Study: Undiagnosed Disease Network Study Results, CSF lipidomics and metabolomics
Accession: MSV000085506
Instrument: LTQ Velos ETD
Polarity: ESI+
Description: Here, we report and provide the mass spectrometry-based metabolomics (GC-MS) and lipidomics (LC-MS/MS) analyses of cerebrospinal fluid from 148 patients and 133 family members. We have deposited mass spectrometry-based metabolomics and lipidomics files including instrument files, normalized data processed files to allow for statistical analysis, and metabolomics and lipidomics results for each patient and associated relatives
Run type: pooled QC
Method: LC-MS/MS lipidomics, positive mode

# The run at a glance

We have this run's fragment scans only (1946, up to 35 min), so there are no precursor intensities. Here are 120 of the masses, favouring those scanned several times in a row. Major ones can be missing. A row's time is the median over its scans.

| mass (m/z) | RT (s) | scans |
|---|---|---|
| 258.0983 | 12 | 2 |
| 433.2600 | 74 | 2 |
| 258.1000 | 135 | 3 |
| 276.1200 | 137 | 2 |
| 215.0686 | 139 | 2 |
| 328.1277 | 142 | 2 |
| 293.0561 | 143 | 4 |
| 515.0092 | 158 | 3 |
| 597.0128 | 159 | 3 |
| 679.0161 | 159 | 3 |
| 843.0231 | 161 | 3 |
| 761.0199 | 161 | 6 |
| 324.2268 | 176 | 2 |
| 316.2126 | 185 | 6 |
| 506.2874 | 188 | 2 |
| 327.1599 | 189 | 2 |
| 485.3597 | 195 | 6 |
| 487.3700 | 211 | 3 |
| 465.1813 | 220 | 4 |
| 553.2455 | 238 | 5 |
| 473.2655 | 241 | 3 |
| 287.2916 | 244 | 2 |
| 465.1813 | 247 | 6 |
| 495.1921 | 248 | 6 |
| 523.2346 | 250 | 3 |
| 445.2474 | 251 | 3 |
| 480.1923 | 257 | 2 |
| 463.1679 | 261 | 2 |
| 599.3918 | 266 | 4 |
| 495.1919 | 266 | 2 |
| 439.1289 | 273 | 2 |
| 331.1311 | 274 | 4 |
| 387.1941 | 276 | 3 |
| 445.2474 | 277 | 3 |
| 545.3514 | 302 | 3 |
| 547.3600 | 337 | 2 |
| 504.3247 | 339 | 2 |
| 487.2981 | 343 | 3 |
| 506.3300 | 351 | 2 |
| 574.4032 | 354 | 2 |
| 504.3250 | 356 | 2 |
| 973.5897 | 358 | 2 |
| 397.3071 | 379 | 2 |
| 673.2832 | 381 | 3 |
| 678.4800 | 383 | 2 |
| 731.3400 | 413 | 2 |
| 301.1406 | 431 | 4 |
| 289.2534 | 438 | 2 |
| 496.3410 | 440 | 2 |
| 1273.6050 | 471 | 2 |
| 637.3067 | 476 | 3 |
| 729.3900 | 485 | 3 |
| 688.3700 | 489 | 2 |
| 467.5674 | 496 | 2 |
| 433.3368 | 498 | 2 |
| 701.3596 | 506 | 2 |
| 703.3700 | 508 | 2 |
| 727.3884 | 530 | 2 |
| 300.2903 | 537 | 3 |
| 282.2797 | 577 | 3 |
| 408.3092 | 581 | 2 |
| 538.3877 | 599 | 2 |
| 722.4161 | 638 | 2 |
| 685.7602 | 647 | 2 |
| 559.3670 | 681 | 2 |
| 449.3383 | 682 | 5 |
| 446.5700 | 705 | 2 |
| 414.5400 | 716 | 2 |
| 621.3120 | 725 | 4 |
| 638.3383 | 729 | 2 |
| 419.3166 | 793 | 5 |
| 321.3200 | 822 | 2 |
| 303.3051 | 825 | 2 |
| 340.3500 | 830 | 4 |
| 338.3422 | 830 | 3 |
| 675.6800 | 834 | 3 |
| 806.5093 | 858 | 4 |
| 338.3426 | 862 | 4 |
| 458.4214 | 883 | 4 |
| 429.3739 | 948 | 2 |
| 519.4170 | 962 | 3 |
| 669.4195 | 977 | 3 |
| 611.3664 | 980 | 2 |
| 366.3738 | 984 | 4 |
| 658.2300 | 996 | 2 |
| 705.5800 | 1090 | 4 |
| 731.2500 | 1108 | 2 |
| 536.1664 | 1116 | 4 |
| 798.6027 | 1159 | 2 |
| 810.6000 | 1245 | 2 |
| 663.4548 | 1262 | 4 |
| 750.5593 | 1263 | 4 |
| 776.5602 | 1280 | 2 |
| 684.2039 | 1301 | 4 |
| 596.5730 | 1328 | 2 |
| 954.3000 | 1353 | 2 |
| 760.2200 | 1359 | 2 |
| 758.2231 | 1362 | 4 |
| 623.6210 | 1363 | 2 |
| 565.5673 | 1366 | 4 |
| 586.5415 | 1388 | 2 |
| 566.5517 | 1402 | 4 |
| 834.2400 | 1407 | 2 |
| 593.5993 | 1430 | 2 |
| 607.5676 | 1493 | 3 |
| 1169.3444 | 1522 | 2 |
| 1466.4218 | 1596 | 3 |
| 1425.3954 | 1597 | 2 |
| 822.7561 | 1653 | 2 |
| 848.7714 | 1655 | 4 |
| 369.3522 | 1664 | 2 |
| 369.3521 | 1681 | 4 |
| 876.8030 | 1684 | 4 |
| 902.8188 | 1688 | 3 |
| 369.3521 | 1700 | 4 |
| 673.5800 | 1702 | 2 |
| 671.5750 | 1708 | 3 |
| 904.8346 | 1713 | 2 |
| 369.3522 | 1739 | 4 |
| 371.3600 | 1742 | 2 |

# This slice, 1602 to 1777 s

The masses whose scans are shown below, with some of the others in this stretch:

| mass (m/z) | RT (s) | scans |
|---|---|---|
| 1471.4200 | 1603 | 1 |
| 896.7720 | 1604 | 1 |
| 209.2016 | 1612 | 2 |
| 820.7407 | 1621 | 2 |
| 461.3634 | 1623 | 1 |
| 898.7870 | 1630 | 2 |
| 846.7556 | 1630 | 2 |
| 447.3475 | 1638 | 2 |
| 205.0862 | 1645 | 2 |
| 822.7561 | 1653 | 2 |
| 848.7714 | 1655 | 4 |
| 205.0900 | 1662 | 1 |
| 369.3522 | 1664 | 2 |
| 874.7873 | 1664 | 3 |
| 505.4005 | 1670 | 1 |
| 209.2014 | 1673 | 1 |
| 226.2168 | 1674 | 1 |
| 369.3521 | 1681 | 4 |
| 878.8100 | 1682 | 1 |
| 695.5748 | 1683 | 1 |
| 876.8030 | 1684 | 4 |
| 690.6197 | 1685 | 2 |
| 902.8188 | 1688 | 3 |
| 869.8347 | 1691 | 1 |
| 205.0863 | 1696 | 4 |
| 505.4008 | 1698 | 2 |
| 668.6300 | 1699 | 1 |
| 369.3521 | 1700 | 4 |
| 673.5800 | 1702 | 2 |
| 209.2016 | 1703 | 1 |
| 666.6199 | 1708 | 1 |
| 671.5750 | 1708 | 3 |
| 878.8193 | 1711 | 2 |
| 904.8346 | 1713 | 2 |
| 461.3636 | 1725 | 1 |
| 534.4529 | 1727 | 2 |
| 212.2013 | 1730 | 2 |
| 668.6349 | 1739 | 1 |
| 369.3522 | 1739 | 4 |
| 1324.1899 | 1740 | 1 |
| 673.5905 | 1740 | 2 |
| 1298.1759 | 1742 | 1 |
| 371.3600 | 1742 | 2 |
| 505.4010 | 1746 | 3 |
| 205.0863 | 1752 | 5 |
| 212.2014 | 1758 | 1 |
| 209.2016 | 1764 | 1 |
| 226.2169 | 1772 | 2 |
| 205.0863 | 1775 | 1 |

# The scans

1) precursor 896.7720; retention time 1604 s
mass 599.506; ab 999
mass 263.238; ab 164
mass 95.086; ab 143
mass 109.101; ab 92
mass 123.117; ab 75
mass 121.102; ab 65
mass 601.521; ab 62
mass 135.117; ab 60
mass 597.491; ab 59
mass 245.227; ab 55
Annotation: Fragments: 599.506 C39H67O4+, 263.238 C18H31O+, 109.101 C8H13+, 95.086 C7H11+. Level 3: TG 54:6 | C57H98O6 | [M+NH4]+. Only the total of carbons and double bonds is known.

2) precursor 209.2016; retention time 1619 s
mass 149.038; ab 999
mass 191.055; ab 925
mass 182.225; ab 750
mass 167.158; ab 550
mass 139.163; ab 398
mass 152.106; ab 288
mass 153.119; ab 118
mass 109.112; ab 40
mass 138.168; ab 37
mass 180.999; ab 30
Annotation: Ion formula probably C13H25N2+. This scan alone may not settle the call. Much of the strong signal is not assigned to this ion.

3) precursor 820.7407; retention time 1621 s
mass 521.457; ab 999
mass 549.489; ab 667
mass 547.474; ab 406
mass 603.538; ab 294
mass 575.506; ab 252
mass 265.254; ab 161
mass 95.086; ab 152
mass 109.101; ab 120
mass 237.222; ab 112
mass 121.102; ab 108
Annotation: Assigned product ions: 549.489 C35H65O4+, 547.474 C35H63O4+, 521.457 C33H61O4+. [M+NH4]+ of TG 48:2, C51H94O6 (rule-based lipid annotation). Sum composition; the individual chains are not resolved.

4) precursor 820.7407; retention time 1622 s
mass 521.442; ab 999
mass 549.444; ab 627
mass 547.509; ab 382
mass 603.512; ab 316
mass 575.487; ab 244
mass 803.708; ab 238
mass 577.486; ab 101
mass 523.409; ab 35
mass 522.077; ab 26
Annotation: Composition C51H98NO6+; not identified further. This scan alone may not settle the call.

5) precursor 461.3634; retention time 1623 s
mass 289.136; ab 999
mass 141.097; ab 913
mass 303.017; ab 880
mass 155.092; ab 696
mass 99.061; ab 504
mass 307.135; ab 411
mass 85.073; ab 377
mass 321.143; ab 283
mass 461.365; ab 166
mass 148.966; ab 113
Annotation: Ion formula probably C29H49O4+. This ion alone may not settle the call. Much of the strong signal is not assigned to this ion.

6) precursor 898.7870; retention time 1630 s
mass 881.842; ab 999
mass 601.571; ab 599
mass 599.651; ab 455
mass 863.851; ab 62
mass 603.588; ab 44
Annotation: Composition C57H104NO6+; not identified further. This scan alone may not settle the call.

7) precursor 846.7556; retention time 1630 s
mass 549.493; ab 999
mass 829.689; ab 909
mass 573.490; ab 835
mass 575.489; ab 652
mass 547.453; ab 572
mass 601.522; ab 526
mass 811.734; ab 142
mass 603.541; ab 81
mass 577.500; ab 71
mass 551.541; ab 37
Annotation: Assigned product ions: 601.522 C39H69O4+, 573.490 C37H65O4+. Composition C53H100NO6+; not identified further.

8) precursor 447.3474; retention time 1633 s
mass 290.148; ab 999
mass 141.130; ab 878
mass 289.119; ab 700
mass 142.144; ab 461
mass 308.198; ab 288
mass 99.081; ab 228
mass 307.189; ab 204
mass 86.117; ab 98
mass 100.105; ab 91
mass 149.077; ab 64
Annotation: Ion formula probably C28H47O4+. This scan alone may not settle the call. Much of the strong signal is not assigned to this ion.

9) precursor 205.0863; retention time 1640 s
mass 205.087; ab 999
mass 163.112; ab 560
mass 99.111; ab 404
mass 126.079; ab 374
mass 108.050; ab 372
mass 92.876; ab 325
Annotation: Ion formula probably C12H13O3+.

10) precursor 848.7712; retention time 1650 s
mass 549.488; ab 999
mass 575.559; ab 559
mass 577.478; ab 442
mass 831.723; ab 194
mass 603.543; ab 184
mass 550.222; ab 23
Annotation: C53H102NO6+; most likely C53H98O6 as [M+NH4]+. No structure assigned.

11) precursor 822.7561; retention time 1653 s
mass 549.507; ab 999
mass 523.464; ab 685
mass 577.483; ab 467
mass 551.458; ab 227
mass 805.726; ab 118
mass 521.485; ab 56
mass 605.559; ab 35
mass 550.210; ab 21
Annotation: Ion formula probably C51H100NO6+.

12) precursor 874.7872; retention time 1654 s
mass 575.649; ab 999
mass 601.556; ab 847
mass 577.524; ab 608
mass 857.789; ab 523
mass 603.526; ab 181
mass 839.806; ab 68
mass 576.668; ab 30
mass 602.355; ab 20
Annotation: Composition C55H104NO6+; not identified further. Class: Glycerolipids.

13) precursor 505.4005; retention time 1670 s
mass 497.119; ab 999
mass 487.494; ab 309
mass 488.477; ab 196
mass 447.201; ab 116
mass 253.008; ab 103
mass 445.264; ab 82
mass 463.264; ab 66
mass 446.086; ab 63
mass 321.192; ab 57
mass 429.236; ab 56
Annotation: Ion formula probably C30H53N2O4+. This scan alone may not settle the call. Much of the strong signal is not assigned to this ion.

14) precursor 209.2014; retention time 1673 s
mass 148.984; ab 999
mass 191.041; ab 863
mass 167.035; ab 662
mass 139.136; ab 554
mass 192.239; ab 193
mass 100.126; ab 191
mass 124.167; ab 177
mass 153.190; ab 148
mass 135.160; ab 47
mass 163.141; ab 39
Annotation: Composition C13H25N2+; not identified further. This scan alone may not settle the call. Much of the strong signal is not assigned to this ion.

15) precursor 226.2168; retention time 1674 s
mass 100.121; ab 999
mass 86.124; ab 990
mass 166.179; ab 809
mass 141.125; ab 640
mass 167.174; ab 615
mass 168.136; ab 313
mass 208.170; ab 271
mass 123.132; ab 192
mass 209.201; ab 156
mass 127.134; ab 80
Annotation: Ion formula probably C14H28NO+. This scan alone may not settle the call. Much of the strong signal is not assigned to this ion.

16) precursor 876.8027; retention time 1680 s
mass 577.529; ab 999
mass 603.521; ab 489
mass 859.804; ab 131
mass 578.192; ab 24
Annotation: Composition C55H106NO6+; not identified further. This scan alone may not settle the call.

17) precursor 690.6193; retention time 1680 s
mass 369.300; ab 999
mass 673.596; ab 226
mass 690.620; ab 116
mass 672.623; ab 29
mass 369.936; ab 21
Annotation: Ion formula probably C47H80NO2+.

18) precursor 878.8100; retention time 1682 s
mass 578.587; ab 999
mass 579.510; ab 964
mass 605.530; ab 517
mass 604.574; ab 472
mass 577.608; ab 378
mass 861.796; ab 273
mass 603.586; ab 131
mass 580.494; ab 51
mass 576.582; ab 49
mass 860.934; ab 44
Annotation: Composition C55H106NO6+; not identified further. The selected precursor is its M+2 isotope peak.

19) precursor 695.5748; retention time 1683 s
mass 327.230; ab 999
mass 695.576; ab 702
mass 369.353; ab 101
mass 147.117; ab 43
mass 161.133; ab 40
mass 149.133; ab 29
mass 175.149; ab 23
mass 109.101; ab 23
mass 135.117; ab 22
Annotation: Peaks explained: 369.353 C27H45+, 327.230 C20H32NaO2+, 161.133 C12H17+, 147.117 C11H15+. Probably CE 20:4, C47H76O2, as [M+Na]+.

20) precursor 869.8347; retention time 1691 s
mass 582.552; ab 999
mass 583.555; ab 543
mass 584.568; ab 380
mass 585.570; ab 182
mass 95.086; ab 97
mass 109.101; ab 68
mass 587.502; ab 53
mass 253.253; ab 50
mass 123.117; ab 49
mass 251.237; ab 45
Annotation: Low-mass fragments fit 109.101 C8H13+, 95.086 C7H11+.

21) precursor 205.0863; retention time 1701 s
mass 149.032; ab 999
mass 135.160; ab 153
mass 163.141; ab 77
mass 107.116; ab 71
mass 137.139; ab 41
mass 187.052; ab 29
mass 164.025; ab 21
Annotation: Ion formula probably C12H13O3+. Much of the strong signal is not assigned to this ion.

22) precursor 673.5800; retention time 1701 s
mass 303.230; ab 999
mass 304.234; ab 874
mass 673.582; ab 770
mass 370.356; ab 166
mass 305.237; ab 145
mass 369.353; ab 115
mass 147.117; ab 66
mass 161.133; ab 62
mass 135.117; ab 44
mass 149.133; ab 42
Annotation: Low-mass fragments fit 161.133 C12H17+, 147.117 C11H15+.

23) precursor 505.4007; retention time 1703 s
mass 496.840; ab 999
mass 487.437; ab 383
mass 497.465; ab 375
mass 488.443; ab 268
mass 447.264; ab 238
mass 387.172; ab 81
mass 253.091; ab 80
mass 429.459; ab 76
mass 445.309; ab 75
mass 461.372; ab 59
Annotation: Ion formula probably C30H53N2O4+. This scan alone may not settle the call. Much of the strong signal is not assigned to this ion.

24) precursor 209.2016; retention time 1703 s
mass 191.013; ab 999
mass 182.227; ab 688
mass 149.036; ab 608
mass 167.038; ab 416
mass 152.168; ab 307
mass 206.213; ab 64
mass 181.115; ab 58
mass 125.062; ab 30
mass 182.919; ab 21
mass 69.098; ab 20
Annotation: Composition C13H25N2+; not identified further. This scan alone may not settle the call. Much of the strong signal is not assigned to this ion.

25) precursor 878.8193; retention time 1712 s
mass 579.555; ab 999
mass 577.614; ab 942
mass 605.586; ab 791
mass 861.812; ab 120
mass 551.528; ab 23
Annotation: Ion formula probably C55H108NO6+. This scan alone may not settle the call.

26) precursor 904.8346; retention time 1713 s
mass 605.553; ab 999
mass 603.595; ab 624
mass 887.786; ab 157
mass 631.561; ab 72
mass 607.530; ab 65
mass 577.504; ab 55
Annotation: Composition C57H110NO6+; not identified further. Class: Glycerolipids. This scan alone may not settle the call.

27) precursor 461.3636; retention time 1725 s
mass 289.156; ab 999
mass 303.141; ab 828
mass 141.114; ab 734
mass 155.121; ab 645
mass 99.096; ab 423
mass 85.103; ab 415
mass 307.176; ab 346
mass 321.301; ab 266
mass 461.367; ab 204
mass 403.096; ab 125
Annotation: Ion formula probably C29H49O4+. This ion alone may not settle the call. Much of the strong signal is not assigned to this ion.

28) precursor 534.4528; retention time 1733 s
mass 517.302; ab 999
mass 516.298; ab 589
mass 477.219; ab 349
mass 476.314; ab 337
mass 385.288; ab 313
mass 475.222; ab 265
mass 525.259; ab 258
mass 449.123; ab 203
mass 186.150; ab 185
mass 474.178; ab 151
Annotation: Ion formula probably C33H60NO4+. This scan alone may not settle the call.

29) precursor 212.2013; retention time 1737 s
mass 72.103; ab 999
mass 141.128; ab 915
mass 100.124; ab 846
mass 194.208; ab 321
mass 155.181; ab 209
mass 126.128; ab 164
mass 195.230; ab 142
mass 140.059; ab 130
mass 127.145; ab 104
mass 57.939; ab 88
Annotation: Fragment formulas: 141.128 C9H17O+, 126.128 C8H16N+. Ion formula probably C13H26NO+.

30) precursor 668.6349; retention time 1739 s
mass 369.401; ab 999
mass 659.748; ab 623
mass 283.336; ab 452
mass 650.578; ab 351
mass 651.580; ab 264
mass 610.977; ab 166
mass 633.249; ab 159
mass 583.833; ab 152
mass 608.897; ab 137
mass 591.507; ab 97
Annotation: Composition C45H82NO2+; not identified further. This scan alone may not settle the call.

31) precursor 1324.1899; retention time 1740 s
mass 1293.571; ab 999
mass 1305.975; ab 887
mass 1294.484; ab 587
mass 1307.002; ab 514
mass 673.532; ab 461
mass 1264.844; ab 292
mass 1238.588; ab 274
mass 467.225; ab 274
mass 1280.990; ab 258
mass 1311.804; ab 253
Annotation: Ion formula probably C90H156NaO4+. This ion alone may not settle the call.

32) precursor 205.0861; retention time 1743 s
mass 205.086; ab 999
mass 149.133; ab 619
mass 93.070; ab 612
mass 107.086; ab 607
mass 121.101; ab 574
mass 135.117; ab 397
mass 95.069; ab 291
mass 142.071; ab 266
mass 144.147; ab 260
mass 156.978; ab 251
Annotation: Composition C12H13O3+; not identified further. This scan alone may not settle the call.

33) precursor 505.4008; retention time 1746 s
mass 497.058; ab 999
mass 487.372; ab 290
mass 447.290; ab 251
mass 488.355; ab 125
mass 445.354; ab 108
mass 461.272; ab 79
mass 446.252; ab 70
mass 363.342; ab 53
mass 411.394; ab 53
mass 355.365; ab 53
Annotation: Ion formula probably C30H53N2O4+. This scan alone may not settle the call. Much of the strong signal is not assigned to this ion.

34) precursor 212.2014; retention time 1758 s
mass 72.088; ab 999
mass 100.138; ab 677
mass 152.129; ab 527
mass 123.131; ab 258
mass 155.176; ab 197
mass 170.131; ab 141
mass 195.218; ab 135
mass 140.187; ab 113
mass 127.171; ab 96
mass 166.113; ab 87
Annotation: Ion formula probably C13H26NO+. Much of the strong signal is not assigned to this ion.

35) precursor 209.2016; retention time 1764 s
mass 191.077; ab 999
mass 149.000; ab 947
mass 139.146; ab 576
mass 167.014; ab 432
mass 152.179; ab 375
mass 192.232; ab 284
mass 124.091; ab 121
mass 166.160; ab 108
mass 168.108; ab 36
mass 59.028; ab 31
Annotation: Reads as siloxane background ion. This scan alone may not settle the call.

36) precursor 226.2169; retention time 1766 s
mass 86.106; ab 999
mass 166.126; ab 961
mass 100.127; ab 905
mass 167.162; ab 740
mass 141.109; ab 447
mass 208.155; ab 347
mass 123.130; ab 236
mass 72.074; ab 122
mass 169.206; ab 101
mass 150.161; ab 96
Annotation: Ion formula probably C14H28NO+. This scan alone may not settle the call. Much of the strong signal is not assigned to this ion.

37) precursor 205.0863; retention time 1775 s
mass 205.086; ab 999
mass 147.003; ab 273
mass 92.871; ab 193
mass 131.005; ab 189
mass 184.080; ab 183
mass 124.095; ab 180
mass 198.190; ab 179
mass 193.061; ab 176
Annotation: Composition C12H13O3+; not identified further. This scan alone may not settle the call.

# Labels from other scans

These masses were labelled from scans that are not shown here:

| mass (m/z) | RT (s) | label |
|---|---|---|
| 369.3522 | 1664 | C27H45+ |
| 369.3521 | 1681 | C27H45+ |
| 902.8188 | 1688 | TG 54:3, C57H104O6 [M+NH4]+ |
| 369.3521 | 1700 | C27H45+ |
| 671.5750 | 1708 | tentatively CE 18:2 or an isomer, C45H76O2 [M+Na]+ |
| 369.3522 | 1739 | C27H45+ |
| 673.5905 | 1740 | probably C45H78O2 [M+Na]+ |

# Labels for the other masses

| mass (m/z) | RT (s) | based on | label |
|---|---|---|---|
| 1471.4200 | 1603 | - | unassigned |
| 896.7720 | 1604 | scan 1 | TG 54:6, C57H98O6 [M+NH4]+ |
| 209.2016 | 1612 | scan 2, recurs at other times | tentatively C13H25N2+ (the spectrum may be mixed) (perhaps background, or a peak's tail) |
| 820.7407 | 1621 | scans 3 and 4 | TG 48:2, C51H94O6 [M+NH4]+ |
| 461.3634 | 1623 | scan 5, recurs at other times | tentatively C29H49O4+ (the spectrum may be mixed) (perhaps background, or a peak's tail) |
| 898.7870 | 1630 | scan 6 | probably C57H104NO6+ |
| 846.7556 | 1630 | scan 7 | probably C53H100NO6+ |
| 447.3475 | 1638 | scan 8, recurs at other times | tentatively C28H47O4+ (the spectrum may be mixed) (perhaps background, or a peak's tail) |
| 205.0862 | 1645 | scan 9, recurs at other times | tentatively C12H13O3+ (perhaps background, or a peak's tail) |
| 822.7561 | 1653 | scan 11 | tentatively C51H100NO6+ |
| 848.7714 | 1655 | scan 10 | probably C53H98O6 [M+NH4]+ |
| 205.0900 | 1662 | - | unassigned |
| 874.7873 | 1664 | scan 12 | C55H104NO6+ |
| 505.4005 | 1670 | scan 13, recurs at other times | tentatively C30H53N2O4+ (the spectrum may be mixed) (perhaps background, or a peak's tail) |
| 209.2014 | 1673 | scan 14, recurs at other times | probably C13H25N2+ (the spectrum may be mixed) (perhaps background, or a peak's tail) |
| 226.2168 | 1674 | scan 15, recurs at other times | tentatively C14H28NO+ (the spectrum may be mixed) (perhaps background, or a peak's tail) |
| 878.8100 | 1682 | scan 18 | perhaps an isotope peak of C55H106NO6+ |
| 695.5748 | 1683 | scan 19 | likely CE 20:4, C47H76O2 [M+Na]+ |
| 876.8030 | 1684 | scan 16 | probably C55H106NO6+ |
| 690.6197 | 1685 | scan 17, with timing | probably [M+NH4]+ of the molecule that gives 695.5748 (likely CE 20:4) |
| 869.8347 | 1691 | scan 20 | unassigned |
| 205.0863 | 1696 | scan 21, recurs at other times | tentatively C12H13O3+ (the spectrum may be mixed) (perhaps background, or a peak's tail) |
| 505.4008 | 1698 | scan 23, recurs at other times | tentatively C30H53N2O4+ (the spectrum may be mixed) (perhaps background, or a peak's tail) |
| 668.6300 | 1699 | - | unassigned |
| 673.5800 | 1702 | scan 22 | unassigned |
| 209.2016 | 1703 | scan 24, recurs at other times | probably C13H25N2+ (the spectrum may be mixed) (perhaps background, or a peak's tail) |
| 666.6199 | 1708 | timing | probably [M+NH4]+ of the molecule that gives 671.5750 (tentatively CE 18:2 or an isomer) |
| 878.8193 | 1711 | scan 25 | tentatively C55H108NO6+ |
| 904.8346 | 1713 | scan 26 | probably C57H110NO6+ |
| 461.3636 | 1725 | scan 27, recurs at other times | tentatively C29H49O4+ (the spectrum may be mixed) (perhaps background, or a peak's tail) |
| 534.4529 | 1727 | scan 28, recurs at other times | tentatively C33H60NO4+ (perhaps background, or a peak's tail) |
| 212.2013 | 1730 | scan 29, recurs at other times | tentatively C13H26NO+ (perhaps background, or a peak's tail) |
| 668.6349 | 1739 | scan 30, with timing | probably [M+NH4]+ of the molecule that gives 673.5905 (C45H78O2) |
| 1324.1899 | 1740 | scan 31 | tentatively C90H156NaO4+ |
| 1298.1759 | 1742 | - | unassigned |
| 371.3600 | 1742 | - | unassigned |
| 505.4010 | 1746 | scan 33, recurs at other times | tentatively C30H53N2O4+ (the spectrum may be mixed) (perhaps background, or a peak's tail) |
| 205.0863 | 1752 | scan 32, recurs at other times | probably C12H13O3+ (perhaps background, or a peak's tail) |
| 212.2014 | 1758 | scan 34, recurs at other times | tentatively C13H26NO+ (the spectrum may be mixed) (perhaps background, or a peak's tail) |
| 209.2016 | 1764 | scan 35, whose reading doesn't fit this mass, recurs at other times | unassigned (perhaps background, or a peak's tail) |
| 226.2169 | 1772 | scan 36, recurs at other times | tentatively C14H28NO+ (the spectrum may be mixed) (perhaps background, or a peak's tail) |
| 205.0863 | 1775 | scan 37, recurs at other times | probably C12H13O3+ (perhaps background, or a peak's tail) |

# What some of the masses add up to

- At 1683 s, 2 masses probably come from one molecule, likely CE 20:4 (C47H76O2): 695.5748 [M+Na]+ and 690.6197 [M+NH4]+.
- At 1708 s, 2 masses probably come from one molecule, tentatively CE 18:2 or an isomer (C45H76O2): 671.5750 [M+Na]+ and 666.6199 [M+NH4]+.
- At 1740 s, 2 masses probably come from one molecule, C45H78O2: 673.5905 [M+Na]+ and 668.6349 [M+NH4]+.